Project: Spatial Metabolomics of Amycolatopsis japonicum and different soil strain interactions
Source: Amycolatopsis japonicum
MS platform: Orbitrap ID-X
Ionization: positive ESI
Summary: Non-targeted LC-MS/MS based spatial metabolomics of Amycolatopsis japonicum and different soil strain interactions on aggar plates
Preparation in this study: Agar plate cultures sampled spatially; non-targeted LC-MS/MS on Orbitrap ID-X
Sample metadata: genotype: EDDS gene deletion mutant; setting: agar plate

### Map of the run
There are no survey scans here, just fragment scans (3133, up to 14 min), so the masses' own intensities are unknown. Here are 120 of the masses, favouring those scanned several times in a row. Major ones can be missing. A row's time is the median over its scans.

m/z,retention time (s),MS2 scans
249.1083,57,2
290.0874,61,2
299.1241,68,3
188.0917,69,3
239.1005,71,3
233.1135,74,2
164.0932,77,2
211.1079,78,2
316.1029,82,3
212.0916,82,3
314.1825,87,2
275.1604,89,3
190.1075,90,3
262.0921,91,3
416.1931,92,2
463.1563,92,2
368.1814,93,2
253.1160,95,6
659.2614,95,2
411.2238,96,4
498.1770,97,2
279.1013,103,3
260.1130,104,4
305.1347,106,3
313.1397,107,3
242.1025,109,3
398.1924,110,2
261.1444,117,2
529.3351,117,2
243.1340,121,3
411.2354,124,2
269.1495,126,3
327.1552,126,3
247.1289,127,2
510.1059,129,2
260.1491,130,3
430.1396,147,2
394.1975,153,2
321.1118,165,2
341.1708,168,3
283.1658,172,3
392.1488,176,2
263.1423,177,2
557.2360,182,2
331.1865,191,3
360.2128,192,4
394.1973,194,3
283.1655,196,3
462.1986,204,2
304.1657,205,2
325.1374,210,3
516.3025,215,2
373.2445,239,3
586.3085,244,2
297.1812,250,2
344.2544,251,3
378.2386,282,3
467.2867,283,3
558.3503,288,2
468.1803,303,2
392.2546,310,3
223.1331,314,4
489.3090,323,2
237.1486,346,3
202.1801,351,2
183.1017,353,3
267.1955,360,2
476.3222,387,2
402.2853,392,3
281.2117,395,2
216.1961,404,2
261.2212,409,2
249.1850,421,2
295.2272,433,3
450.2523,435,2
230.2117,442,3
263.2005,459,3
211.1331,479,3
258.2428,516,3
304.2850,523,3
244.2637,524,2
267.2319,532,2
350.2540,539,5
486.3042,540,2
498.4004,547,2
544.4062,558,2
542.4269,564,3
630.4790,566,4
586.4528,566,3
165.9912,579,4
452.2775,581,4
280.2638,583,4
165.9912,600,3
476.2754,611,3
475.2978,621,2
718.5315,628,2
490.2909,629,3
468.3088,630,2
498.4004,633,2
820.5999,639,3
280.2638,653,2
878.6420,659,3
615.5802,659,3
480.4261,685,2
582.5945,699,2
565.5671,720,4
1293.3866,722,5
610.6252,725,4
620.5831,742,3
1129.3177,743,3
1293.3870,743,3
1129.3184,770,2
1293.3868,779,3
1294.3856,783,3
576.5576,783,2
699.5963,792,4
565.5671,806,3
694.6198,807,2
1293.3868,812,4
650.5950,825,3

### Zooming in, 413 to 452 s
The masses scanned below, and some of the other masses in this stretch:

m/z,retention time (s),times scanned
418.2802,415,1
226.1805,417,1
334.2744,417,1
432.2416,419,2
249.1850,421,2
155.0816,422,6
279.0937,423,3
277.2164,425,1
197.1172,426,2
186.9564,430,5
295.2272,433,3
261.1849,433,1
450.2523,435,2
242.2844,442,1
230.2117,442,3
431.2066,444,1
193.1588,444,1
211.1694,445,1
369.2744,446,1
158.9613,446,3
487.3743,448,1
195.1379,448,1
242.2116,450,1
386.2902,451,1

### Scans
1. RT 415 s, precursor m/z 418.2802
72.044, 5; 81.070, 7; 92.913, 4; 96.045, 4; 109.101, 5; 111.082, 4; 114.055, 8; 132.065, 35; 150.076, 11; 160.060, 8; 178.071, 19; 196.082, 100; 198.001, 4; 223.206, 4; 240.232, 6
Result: Assigned ions: 196.082 C6H14NO6+, 178.071 C6H12NO5+, 150.076 C5H12NO4+, 132.065 C5H10NO3+. Ion C21H40NO7+, likely [M+H]+ of C21H39NO7; structure open.

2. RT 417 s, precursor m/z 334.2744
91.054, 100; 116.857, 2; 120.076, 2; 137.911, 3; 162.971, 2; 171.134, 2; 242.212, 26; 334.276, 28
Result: Assigned product ions: 242.212 C14H28NO2+, 91.054 C7H7+. Ion C21H36NO2+, likely [M]+ of C21H36NO2; structure open.
Chance of each structure for C21H36NO2 [M]+: 0.22 C[N+](C)(CCCCCCCCCCCC(=O)O)Cc1ccccc1 (in silico) | 0.78 not listed

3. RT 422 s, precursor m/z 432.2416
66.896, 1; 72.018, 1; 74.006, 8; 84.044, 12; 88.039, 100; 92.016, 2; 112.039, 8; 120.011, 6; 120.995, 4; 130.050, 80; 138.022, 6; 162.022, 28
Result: Low-mass fragments fit 130.050 C5H8NO3+, 112.039 C5H6NO2+, 88.039 C3H6NO2+, 84.044 C4H6NO+. Formula candidates: C21H38NO6S+, score 0.80. The first would be C21H37NO6S as [M+H]+. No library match.

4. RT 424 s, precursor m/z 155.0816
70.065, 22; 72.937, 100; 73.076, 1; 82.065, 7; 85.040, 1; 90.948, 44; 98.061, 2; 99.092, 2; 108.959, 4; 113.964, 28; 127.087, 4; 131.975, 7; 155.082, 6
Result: Assigned ions: 82.065 C5H8N+, 70.065 C4H8N+. Best ion formula, uncertain: C7H11N2O2+. Much of the strong signal is not assigned to this ion.

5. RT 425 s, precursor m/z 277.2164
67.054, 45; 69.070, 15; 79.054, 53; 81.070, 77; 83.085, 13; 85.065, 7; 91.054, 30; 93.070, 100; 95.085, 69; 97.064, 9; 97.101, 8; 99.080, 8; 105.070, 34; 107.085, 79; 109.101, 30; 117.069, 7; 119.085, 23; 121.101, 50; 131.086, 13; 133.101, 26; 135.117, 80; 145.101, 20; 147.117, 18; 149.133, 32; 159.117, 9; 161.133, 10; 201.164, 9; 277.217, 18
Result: Fragments: 135.117 C10H15+, 107.085 C8H11+, 95.085 C7H11+, 93.070 C7H9+, 81.070 C6H9+, 79.054 C6H7+. The ion is C18H29O2+.

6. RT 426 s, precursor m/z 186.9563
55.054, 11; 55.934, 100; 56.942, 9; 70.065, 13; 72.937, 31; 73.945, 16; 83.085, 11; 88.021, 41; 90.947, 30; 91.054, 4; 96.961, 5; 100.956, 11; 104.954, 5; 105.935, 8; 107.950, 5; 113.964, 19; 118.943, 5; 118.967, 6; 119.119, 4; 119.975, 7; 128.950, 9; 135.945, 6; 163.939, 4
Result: Likely inorganic or metal-containing ion.

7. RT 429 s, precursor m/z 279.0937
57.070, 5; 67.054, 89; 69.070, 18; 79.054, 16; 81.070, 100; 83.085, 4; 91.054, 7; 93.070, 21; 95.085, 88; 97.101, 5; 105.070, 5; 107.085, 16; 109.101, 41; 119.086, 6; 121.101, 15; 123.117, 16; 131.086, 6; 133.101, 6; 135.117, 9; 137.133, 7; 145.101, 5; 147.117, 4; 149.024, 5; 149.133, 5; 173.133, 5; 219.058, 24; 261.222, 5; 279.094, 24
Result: The ion is C18H16OP+.

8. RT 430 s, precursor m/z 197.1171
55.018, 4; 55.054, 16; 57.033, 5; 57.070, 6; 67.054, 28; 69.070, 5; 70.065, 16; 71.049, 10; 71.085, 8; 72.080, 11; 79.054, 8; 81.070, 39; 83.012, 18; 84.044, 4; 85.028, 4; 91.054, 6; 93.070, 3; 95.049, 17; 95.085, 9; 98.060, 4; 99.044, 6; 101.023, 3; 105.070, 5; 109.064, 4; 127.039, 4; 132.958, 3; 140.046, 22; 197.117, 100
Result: Low-mass fragments fit 95.049 C6H7O+, 83.012 C4H3O2+, 81.070 C6H9+, 67.054 C5H7+, 55.054 C4H7+. No formula scored well. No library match.

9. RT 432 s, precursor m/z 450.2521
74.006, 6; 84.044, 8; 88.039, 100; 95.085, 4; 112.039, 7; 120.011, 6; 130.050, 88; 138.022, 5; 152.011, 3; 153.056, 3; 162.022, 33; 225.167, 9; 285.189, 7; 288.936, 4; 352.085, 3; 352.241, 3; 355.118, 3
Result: Low-mass fragments fit 130.050 C5H8NO3+, 112.039 C5H6NO2+, 88.039 C3H6NO2+, 84.044 C4H6NO+. Formula candidates: C21H40NO7S+, score 0.54. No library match.

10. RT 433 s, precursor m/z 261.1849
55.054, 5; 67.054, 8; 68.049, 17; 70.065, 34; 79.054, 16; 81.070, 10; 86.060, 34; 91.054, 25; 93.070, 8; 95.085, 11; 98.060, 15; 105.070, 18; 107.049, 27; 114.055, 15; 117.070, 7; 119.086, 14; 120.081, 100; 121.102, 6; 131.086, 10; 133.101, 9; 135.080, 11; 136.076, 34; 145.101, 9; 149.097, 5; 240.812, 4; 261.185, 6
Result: Low-mass fragments fit 107.049 C7H7O+, 105.070 C8H9+, 91.054 C7H7+, 70.065 C4H8N+, 68.049 C4H6N+. Possible markers: 91.054 (benzyl or tropylium), 70.065 (proline immonium). No formula scored well. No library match.

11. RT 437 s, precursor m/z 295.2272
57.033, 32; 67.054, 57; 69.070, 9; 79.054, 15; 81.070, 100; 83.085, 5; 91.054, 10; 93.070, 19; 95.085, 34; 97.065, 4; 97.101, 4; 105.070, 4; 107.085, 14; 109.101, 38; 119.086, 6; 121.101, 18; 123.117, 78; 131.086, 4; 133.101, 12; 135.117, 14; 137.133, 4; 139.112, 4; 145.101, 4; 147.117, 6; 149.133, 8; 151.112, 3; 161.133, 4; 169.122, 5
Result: The ion is C18H31O3+.

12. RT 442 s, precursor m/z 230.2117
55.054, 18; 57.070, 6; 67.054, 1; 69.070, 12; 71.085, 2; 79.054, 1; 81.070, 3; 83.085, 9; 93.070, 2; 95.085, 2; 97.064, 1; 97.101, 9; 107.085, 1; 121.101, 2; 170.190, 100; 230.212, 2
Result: Ion C13H28NO2+, likely [M+H]+ of C13H27NO2; structure open. Class: Carboxylic acids and derivatives.

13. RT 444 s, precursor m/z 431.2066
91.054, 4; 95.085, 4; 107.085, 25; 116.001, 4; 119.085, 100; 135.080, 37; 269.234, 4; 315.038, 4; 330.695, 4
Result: The ion is C24H31O7+.

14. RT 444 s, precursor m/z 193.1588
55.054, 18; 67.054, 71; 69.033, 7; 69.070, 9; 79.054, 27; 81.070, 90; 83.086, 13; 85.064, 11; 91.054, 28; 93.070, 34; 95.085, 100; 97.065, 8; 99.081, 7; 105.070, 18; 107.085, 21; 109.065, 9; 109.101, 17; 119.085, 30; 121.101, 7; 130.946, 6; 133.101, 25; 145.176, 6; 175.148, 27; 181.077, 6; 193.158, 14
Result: The ion is C13H21O+.

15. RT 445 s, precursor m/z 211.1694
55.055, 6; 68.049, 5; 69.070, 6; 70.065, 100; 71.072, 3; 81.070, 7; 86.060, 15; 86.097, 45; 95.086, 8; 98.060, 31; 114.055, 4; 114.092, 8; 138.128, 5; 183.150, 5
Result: Low-mass fragments fit 95.086 C7H11+, 81.070 C6H9+, 69.070 C5H9+, 55.055 C4H7+. No formula scored well. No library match.

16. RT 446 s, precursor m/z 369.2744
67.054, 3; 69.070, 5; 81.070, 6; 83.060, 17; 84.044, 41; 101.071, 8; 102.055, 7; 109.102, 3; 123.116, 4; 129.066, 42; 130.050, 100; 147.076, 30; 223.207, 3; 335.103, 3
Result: Ion C20H37N2O4+, likely [M+H]+ of C20H36N2O4; structure open. Class: Carboxylic acids and derivatives.

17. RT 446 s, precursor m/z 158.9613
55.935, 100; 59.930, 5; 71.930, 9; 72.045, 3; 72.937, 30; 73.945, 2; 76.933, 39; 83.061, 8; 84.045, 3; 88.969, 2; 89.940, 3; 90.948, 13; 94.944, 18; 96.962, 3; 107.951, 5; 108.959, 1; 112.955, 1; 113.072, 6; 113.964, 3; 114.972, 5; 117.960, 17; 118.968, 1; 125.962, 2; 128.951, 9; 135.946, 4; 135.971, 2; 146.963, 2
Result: Likely salt cluster ion.

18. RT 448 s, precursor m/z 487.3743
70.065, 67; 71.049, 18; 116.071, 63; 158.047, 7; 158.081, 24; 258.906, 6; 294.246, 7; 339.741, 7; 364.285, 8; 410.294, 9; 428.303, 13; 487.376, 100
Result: Low-mass fragments fit 158.081 C7H12NO3+, 116.071 C5H10NO2+, 71.049 C4H7O+, 70.065 C4H8N+. Possible markers: 70.065 (proline immonium). Formula candidates: C26H51N2O6+, score 0.40. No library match.

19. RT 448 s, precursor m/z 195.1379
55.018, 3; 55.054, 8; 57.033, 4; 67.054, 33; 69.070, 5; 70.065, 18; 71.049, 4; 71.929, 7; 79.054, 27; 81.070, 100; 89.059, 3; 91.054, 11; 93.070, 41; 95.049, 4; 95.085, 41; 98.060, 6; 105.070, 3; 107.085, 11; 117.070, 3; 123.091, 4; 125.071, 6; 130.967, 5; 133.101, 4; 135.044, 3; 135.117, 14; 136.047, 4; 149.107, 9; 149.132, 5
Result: Losses from the precursor: C2H4O2 to 135.117. Low-mass fragments fit 95.085 C7H11+, 93.070 C7H9+, 81.070 C6H9+, 79.054 C6H7+, 67.054 C5H7+. No formula scored well. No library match.

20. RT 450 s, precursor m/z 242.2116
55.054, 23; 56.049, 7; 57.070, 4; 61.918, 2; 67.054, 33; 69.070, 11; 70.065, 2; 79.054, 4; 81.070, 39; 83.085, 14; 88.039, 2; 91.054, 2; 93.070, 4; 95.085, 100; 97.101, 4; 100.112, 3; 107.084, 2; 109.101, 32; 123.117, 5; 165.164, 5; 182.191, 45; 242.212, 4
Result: The ion is C14H28NO2+.

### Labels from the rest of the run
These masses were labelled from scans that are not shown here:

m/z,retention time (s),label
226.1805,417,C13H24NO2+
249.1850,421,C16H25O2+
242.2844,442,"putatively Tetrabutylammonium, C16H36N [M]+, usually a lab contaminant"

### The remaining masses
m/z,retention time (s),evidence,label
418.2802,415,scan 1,probably C21H39NO7 [M+H]+
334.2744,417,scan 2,probably C21H36NO2 [M]+
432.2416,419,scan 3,unassigned
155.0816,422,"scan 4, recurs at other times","tentatively C7H11N2O2+ (the spectrum may be mixed) (perhaps background, or a peak's tail)"
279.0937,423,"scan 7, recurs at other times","probably C18H16OP+ (perhaps background, or a peak's tail)"
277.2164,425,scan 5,C18H29O2+
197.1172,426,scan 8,unassigned
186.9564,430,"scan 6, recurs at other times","probably an inorganic or metal-containing ion (perhaps background, or a peak's tail)"
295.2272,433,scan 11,C18H31O3+
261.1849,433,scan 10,unassigned
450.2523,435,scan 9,unassigned
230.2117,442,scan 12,probably C13H27NO2 [M+H]+
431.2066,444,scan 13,C24H31O7+
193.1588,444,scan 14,C13H21O+
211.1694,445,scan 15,unassigned
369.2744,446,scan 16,probably C20H36N2O4 [M+H]+
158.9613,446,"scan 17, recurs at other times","probably a salt cluster ion (perhaps background, or a peak's tail)"
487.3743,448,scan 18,unassigned
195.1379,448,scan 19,unassigned
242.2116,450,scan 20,C14H28NO2+
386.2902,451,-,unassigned